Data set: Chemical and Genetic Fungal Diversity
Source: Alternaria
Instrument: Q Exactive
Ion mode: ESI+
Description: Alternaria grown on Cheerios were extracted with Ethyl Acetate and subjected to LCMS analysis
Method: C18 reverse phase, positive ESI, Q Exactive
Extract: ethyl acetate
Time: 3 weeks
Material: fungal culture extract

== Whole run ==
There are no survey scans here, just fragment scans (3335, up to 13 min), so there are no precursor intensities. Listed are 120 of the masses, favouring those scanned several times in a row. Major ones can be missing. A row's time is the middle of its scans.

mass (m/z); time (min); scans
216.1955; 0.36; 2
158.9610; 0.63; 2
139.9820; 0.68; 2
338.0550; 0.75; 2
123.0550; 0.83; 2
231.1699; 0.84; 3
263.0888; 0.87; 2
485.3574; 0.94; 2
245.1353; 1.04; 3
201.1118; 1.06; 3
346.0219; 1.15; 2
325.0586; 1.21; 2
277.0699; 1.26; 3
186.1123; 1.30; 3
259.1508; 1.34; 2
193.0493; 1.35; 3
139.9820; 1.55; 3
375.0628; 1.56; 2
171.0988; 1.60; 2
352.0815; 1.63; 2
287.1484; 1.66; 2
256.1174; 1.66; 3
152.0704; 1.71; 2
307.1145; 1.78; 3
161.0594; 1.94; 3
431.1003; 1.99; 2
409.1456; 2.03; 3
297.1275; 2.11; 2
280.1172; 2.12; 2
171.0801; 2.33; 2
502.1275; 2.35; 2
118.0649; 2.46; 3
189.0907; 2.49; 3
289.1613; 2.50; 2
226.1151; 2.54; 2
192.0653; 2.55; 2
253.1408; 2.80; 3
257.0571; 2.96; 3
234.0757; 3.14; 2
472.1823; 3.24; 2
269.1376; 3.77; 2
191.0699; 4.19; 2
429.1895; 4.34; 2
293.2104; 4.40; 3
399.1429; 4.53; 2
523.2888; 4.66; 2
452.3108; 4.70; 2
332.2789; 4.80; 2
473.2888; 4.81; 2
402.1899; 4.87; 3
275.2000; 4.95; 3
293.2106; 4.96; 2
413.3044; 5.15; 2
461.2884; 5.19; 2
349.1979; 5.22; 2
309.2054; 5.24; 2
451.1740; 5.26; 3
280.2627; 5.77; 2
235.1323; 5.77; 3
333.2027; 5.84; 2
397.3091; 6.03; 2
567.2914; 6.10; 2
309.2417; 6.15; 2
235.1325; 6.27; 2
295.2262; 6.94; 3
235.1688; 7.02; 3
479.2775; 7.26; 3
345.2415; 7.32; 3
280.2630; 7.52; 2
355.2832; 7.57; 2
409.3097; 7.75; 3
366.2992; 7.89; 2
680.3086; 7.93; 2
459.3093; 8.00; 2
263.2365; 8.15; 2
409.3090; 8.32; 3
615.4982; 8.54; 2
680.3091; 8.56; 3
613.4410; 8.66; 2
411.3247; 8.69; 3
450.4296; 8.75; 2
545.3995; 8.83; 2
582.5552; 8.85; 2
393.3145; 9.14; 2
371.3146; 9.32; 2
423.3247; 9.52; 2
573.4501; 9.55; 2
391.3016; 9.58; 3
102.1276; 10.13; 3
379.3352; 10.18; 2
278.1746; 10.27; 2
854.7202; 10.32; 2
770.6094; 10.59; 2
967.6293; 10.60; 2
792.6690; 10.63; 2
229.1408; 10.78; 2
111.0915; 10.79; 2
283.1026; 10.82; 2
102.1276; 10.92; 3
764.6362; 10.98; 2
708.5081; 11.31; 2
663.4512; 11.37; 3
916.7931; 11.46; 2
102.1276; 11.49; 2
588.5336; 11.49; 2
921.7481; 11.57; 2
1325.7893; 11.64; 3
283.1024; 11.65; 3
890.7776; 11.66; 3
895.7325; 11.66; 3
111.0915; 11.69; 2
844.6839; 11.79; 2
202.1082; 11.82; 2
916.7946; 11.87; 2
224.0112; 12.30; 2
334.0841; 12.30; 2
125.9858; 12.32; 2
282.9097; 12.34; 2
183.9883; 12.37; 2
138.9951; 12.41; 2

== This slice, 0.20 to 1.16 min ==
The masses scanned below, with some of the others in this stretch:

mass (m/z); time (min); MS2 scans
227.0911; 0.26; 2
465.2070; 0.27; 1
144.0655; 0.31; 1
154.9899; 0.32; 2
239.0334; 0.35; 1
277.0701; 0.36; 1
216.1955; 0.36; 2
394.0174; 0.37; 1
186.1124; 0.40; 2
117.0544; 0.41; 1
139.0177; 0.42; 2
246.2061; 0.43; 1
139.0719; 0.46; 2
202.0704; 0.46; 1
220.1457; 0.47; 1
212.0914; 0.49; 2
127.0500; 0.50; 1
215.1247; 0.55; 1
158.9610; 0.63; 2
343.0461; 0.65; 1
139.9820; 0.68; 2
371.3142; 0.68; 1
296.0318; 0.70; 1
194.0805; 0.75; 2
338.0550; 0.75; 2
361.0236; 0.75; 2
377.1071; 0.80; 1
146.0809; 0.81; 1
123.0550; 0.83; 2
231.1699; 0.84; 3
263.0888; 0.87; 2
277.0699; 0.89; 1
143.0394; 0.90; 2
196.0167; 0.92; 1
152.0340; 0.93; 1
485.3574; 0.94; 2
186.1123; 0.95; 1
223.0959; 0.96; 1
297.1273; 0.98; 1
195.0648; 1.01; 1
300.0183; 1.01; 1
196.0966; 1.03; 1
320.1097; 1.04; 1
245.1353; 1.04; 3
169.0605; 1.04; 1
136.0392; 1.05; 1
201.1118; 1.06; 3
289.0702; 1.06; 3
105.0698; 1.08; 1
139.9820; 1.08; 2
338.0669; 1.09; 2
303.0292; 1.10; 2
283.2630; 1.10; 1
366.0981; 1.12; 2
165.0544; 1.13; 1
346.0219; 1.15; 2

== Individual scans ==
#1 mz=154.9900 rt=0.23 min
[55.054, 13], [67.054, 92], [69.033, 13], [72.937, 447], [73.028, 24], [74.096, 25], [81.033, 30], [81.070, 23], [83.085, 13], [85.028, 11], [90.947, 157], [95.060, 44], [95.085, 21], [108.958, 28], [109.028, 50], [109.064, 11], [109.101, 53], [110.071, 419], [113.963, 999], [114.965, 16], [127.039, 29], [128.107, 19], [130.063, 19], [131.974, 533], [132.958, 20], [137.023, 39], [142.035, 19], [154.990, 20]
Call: Likely inorganic or metal-containing ion. Estimated probability 0.80.

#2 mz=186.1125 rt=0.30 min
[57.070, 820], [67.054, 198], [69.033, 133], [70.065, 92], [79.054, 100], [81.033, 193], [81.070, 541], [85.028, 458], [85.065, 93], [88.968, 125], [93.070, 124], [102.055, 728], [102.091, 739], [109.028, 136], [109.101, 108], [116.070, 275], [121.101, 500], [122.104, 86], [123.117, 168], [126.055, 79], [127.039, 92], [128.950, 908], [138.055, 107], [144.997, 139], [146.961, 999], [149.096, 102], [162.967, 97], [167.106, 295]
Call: Ion C9H16NO3+, likely [M+H]+ of C9H15NO3; structure open. Estimated probability 0.78.
Annotated peaks: 57.070 C4H9+; 67.054 C5H7+; 69.033 C4H5O+; 70.065 C4H8N+; 79.054 C6H7+; 81.033 C5H5O+; 81.070 C6H9+; 85.028 C4H5O2+; 85.065 C5H9O+; 93.070 C7H9+; 102.055 C4H8NO2+; 102.091 C5H12NO+; 109.028 C6H5O2+; 109.101 C8H13+; 116.070 C5H10NO2+; 126.055 C6H8NO2+; 127.039 C6H7O3+; 138.055 C7H8NO2+
Candidates for C9H15NO3 [M+H]+, with the chance of each: CC(=O)CC(=O)NC(=O)CC(C)C (in silico) 0.07; 2-methyl-N-(3-oxobutanoyl)butanamide, CCC(C)C(=O)NC(=O)CC(C)=O 0.06; N-(3-oxobutanoyl)pentanamide, CCCCC(=O)NC(=O)CC(C)=O 0.04; not listed 0.83

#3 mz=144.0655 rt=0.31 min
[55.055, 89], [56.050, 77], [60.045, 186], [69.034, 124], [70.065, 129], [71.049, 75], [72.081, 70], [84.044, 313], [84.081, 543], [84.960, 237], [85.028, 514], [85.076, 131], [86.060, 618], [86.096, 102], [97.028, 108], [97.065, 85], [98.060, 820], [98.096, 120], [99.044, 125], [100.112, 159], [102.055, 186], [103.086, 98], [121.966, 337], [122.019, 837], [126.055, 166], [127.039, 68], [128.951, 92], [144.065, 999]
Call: Composition C6H10NO3+; not identified further. Estimated probability 0.99.
Annotated peaks: 55.055 C4H7+; 56.050 C3H6N+; 60.045 C2H6NO+; 69.034 C4H5O+; 70.065 C4H8N+; 71.049 C4H7O+; 72.081 C4H10N+; 84.044 C4H6NO+; 85.028 C4H5O2+; 86.060 C4H8NO+; 97.028 C5H5O2+; 98.060 C5H8NO+; 99.044 C5H7O2+; 102.055 C4H8NO2+; 126.055 C6H8NO2+; 127.039 C6H7O3+; 144.065 C6H10NO3+ (precursor)

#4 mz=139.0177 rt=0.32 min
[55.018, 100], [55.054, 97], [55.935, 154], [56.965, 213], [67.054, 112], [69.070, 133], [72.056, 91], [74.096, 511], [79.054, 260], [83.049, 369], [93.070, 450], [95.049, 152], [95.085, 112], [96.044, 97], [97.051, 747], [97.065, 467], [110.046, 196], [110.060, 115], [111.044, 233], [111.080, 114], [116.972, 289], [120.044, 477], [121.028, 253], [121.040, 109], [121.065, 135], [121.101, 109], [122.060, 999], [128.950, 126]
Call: Low-mass fragments fit 55.054 C4H7+. Formula: undetermined. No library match.

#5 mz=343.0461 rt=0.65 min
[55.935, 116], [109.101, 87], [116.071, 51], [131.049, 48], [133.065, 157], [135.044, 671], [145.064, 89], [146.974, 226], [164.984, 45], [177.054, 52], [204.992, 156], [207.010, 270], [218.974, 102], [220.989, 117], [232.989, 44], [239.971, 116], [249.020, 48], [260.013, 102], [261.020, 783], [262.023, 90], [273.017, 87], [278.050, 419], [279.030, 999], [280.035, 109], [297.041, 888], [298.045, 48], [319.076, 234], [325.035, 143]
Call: Mass differences fit H2O to 325.035, CH2O2 to 297.041, CH2O2 + H2O to 279.030. Low-mass fragments fit 116.071 C5H10NO2+, 109.101 C8H13+. Ranked ion formulas (unconfirmed): C13H12N4NaO4S+, score 0.09. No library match.

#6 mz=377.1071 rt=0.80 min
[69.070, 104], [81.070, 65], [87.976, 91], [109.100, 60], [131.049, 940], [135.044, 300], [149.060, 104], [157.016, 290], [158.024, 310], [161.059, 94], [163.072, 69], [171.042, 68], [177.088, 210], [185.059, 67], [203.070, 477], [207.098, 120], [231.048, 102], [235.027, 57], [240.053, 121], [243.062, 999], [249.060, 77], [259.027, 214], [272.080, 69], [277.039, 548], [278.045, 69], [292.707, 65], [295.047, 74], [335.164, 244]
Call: Tentative composition C15H21O11+. Another ion of the same compound would help confirm this. Much of the strong signal is not assigned to this ion.

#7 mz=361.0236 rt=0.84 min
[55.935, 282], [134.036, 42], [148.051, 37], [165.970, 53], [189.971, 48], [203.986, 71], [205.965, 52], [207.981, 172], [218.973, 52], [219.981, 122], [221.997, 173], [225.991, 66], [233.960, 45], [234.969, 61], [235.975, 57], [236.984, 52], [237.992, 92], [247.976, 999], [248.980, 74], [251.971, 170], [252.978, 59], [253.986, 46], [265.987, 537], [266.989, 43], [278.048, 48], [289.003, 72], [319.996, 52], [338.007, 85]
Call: Likely inorganic or metal-containing ion. Estimated probability 0.80.

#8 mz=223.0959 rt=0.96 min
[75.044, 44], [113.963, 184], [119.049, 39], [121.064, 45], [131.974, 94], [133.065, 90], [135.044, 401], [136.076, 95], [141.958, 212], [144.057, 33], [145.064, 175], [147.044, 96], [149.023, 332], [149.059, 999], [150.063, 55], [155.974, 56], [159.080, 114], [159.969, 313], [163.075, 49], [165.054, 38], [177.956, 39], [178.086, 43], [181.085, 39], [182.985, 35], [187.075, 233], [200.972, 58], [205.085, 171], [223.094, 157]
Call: Ion C12H15O4+, likely [M+H]+ of C12H14O4; structure open. Estimated probability 0.96.
Annotated peaks: 75.044 C3H7O2+; 121.064 C8H9O+; 133.065 C9H9O+; 135.044 C8H7O2+; 145.064 C10H9O+; 147.044 C9H7O2+; 149.023 C8H5O3+; 149.059 C9H9O2+; 159.080 C11H11O+; 163.075 C10H11O2+; 187.075 C12H11O2+; 205.085 C12H13O3+; 223.094 C12H15O4+ (precursor)

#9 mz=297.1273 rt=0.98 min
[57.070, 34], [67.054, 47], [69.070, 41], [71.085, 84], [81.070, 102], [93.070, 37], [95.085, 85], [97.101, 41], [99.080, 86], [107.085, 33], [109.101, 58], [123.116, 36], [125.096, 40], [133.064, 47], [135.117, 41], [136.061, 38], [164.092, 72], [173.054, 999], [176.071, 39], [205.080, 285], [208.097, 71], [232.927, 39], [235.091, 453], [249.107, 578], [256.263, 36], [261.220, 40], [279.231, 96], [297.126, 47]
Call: Low-mass fragments fit 109.101 C8H13+, 99.080 C6H11O+, 95.085 C7H11+, 81.070 C6H9+, 71.085 C5H11+. Formula: undetermined. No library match.

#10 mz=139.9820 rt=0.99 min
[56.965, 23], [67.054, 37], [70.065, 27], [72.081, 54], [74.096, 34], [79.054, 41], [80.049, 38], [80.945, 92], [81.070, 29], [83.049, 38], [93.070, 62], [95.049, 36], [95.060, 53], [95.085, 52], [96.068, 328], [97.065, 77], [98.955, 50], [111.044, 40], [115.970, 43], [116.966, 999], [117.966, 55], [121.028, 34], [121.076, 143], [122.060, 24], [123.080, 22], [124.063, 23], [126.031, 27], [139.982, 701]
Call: Formula: undetermined. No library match.

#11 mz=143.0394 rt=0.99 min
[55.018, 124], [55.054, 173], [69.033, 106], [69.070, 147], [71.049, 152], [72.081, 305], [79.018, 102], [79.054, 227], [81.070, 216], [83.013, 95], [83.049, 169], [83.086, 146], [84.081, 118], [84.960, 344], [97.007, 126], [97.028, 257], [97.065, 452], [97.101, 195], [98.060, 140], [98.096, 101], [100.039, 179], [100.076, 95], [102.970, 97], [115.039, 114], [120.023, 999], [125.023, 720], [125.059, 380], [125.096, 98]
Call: Low-mass fragments fit 98.060 C5H8NO+, 97.065 C6H9O+, 83.049 C5H7O+, 81.070 C6H9+, 79.054 C6H7+, 71.049 C4H7O+, 69.070 C5H9+, 69.033 C4H5O+. Formula: undetermined. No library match.

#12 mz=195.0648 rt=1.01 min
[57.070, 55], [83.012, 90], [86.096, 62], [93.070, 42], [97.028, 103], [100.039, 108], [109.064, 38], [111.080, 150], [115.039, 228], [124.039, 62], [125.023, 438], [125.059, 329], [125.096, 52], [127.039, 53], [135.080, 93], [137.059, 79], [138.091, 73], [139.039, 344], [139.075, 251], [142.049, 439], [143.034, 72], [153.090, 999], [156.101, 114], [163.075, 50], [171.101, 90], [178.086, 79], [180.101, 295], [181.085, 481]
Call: Ion C10H11O4+, likely [M+H]+ of C10H10O4; structure open. Much of the strong signal is not assigned to this ion.

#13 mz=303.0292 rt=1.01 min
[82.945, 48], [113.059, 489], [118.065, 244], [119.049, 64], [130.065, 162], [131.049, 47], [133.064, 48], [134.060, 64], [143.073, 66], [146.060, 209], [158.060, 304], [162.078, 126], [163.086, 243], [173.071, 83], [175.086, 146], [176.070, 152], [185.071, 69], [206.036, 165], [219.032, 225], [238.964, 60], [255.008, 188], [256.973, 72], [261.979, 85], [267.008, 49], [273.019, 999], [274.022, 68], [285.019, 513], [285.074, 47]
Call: Ion C12H13Cl2N2O3+, likely [M+H]+ of C12H12Cl2N2O3; structure open. Estimated probability 0.92.
Annotated peaks: 82.945 CHCl2+; 113.059 C6H9O2+; 118.065 C8H8N+; 119.049 C8H7O+; 130.065 C9H8N+; 131.049 C9H7O+; 133.064 C9H9O+; 134.060 C8H8NO+; 146.060 C9H8NO+; 158.060 C10H8NO+; 162.078 C9H10N2O+•; 163.086 C9H11N2O+; 173.071 C10H9N2O+; 175.086 C10H11N2O+; 176.070 C10H10NO2+; 185.071 C11H9N2O+; 206.036 C11H9ClNO+; 219.032 C11H8ClN2O+; 255.008 C11H9Cl2N2O+; 267.008 C12H9Cl2N2O+; 273.019 C11H11Cl2N2O2+; 285.019 C12H11Cl2N2O2+

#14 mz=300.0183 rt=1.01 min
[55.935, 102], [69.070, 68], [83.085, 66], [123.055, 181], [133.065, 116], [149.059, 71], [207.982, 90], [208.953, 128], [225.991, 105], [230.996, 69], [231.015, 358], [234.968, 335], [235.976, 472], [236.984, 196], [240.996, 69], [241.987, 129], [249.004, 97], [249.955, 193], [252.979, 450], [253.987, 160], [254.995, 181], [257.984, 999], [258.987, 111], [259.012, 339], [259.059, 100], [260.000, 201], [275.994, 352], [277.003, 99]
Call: Low-mass fragments fit 83.085 C6H11+, 69.070 C5H9+. Formula: undetermined. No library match.

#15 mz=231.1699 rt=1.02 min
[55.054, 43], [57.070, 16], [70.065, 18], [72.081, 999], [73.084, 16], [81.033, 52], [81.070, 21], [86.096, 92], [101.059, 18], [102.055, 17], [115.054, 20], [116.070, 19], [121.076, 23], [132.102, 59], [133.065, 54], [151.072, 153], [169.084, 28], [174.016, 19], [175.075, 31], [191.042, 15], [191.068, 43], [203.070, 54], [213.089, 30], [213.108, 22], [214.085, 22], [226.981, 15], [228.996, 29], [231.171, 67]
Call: Ion C11H23N2O3+, likely [M+H]+ of C11H22N2O3; structure open. Estimated probability 0.95.
Annotated peaks: 55.054 C4H7+; 72.081 C4H10N+; 81.033 C5H5O+; 86.096 C5H12N+; 132.102 C6H14NO2+; 231.171 C11H23N2O3+ (precursor)
Candidates for C11H22N2O3 [M+H]+, with the chance of each: Valylleucine, CC(C)CC(NC(=O)C(N)C(C)C)C(=O)O 0.14; ValylIsoleucine, CCC(C)C(NC(=O)C(N)C(C)C)C(=O)O 0.06; not listed 0.80

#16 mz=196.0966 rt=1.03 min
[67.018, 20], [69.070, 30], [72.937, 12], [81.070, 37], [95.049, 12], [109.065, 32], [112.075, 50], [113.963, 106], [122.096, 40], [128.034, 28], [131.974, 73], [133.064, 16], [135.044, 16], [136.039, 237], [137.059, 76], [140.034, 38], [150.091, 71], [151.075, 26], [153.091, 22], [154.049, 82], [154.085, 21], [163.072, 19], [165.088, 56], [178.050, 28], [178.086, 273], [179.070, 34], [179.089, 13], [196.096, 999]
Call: Composition C10H14NO3+; not identified further. Estimated probability 0.99.
Annotated peaks: 67.018 C4H3O+; 69.070 C5H9+; 81.070 C6H9+; 95.049 C6H7O+; 109.065 C7H9O+; 112.075 C6H10NO+; 122.096 C8H12N+; 128.034 C5H6NO3+; 133.064 C9H9O+; 135.044 C8H7O2+; 136.039 C7H6NO2+; 137.059 C8H9O2+; 140.034 C6H6NO3+; 150.091 C9H12NO+; 151.075 C9H11O2+; 153.091 C9H13O2+; 154.049 C7H8NO3+; 154.085 C8H12NO2+; 178.086 C10H12NO2+; 179.070 C10H11O3+; 196.096 C10H14NO3+ (precursor)

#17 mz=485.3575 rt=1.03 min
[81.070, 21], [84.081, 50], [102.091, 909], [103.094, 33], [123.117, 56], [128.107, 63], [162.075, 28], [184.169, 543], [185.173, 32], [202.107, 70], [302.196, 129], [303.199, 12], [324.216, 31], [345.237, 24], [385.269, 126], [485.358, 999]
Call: Ion C26H49N2O6+, likely [M+H]+ of C26H48N2O6; structure open. Estimated probability 0.98. Class: Piperidines.
Annotated peaks: 84.081 C5H10N+; 102.091 C5H12NO+; 123.117 C9H15+; 128.107 C7H14NO+; 184.169 C11H22NO+; 202.107 C9H16NO4+; 302.196 C15H28NO5+; 385.269 C20H37N2O5+; 485.358 C26H49N2O6+ (precursor)
Candidates for C26H48N2O6 [M+H]+, with the chance of each: CC1(C)CC(OC(=O)CCC(=O)OC2CC(C)(C)N(CCO)C(C)(C)C2)CC(C)(C)N1CCO 0.49; CCON1C(C)(C)CC(OC(=O)CCC(=O)OC2CC(C)(C)N(OCC)C(C)(C)C2)CC1(C)C 0.05; not listed 0.46

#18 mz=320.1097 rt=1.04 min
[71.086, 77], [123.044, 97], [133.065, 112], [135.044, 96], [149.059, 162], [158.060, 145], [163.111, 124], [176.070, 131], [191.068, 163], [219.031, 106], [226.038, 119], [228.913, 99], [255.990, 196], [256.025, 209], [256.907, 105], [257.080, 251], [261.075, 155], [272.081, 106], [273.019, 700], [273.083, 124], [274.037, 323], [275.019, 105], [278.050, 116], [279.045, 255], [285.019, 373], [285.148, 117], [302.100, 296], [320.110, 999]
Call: Tentative composition C14H19NNaO6+. This scan alone may not settle the call. Much of the strong signal is not assigned to this ion.

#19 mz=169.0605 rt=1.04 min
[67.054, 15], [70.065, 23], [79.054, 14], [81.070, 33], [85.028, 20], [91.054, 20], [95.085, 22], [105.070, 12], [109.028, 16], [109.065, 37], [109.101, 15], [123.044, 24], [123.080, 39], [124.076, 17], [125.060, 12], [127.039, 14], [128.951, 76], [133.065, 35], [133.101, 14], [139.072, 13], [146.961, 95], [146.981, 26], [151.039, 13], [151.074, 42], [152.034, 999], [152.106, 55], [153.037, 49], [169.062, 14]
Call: Composition C7H9N2O3+; not identified further. Estimated probability 0.97.
Annotated peaks: 152.034 C7H6NO3+; 169.062 C7H9N2O3+ (precursor)

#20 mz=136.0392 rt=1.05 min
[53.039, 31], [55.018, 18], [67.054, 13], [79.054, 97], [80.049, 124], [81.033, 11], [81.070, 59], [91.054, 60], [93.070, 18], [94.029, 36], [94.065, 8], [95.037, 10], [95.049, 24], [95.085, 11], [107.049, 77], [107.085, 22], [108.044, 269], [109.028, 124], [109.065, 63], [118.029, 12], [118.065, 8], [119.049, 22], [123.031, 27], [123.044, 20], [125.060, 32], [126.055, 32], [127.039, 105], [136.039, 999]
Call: Composition C7H6NO2+; not identified further. Estimated probability 0.98.
Annotated peaks: 53.039 C4H5+; 55.018 C3H3O+; 80.049 C5H6N+; 81.033 C5H5O+; 94.029 C5H4NO+; 108.044 C6H6NO+; 109.028 C6H5O2+; 118.029 C7H4NO+; 136.039 C7H6NO2+ (precursor)

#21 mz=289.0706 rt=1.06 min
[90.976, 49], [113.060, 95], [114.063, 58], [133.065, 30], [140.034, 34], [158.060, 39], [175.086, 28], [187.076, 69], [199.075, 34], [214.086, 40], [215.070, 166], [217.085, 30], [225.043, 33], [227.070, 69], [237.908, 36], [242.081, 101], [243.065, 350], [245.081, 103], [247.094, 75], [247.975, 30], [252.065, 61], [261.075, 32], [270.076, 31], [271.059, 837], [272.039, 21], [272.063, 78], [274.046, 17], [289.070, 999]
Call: Ion C15H13O6+, likely [M+H]+ of C15H12O6; structure open. Estimated probability 0.96.
Annotated peaks: 187.076 C12H11O2+; 199.075 C13H11O2+; 215.070 C13H11O3+; 227.070 C14H11O3+; 243.065 C14H11O4+; 245.081 C14H13O4+; 271.059 C15H11O5+; 289.070 C15H13O6+ (precursor)
Candidates for C15H12O6 [M+H]+, with the chance of each: Dehydroaltenusin, COc1cc(O)c2c(c1)C1=CC(=O)C(O)=CC1(C)OC2=O 0.30; COc1cc(O)c2c(c1)C1(C=C(O)C(=O)C=C1C)OC2=O 0.12; Alterlactone, COc1cc(O)c2c(c1)-c1cc(O)c(O)cc1COC2=O 0.07; COc1cc(O)c2c(c1)C(=O)C1=C(C(=O)OC(C)C1)C2=O 0.03; not listed 0.48

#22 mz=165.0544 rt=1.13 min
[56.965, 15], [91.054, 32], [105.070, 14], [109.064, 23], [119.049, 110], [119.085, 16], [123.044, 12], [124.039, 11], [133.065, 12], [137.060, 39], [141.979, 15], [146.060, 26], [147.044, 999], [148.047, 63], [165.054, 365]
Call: Composition C9H9O3+; not identified further. Estimated probability 1.00. Class: Cinnamic acids and derivatives.
Annotated peaks: 119.049 C8H7O+; 147.044 C9H7O2+; 165.054 C9H9O3+ (precursor)

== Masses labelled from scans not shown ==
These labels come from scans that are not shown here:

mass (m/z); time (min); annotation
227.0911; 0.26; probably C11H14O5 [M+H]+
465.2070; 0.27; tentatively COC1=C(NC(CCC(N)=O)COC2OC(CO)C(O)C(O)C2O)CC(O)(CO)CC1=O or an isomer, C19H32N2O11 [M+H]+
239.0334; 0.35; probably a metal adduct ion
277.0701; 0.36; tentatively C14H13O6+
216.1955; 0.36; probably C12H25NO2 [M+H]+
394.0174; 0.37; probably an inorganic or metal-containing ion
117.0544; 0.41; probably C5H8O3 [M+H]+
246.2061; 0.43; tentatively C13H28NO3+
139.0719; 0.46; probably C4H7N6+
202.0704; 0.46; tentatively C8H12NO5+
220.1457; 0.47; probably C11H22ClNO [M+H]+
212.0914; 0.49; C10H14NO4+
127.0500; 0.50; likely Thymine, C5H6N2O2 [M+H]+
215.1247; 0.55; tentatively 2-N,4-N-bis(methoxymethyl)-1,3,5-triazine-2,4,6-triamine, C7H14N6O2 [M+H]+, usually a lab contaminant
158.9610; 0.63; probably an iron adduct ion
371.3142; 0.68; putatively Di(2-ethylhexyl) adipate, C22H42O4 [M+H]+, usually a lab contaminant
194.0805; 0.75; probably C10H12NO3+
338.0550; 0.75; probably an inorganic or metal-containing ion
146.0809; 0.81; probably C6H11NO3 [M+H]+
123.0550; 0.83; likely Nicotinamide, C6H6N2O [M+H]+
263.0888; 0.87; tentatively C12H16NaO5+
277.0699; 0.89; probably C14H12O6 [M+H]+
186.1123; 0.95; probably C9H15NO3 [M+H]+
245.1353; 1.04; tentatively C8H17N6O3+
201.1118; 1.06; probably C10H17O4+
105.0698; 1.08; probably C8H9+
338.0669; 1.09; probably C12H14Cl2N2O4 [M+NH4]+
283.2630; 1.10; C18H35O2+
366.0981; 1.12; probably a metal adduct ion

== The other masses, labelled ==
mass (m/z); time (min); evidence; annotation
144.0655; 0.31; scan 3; C6H10NO3+
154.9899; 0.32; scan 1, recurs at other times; probably an inorganic or metal-containing ion (perhaps background, or a peak's tail)
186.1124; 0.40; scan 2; probably C9H15NO3 [M+H]+
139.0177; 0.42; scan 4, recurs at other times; unlabelled (perhaps background, or a peak's tail)
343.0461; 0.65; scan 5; unlabelled
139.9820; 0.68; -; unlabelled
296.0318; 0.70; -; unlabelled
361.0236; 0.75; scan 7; probably an inorganic or metal-containing ion
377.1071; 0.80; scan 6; tentatively C15H21O11+ (the spectrum may be mixed)
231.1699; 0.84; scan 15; probably C11H22N2O3 [M+H]+
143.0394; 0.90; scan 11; unlabelled
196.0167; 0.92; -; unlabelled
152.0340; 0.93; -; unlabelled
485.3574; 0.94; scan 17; probably C26H48N2O6 [M+H]+
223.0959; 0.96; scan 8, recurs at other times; probably C12H14O4 [M+H]+ (perhaps background, or a peak's tail)
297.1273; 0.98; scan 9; unlabelled
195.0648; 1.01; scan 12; probably C10H10O4 [M+H]+ (the spectrum may be mixed)
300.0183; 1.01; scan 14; unlabelled
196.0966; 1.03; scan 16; C10H14NO3+
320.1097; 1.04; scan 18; tentatively C14H19NNaO6+ (the spectrum may be mixed)
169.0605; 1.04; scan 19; C7H9N2O3+
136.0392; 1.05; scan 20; C7H6NO2+
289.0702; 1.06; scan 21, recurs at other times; probably C15H12O6 [M+H]+ (perhaps background, or a peak's tail)
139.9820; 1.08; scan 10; unlabelled
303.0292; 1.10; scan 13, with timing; probably [M+H-H2O]+ of the molecule that gives 338.0669 (C12H14Cl2N2O4)
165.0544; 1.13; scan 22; C9H9O3+
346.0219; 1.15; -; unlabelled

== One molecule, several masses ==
- At 1.09 min, 2 masses probably come from one molecule, C12H14Cl2N2O4: 338.0669 [M+NH4]+ and 303.0292 [M+H-H2O]+.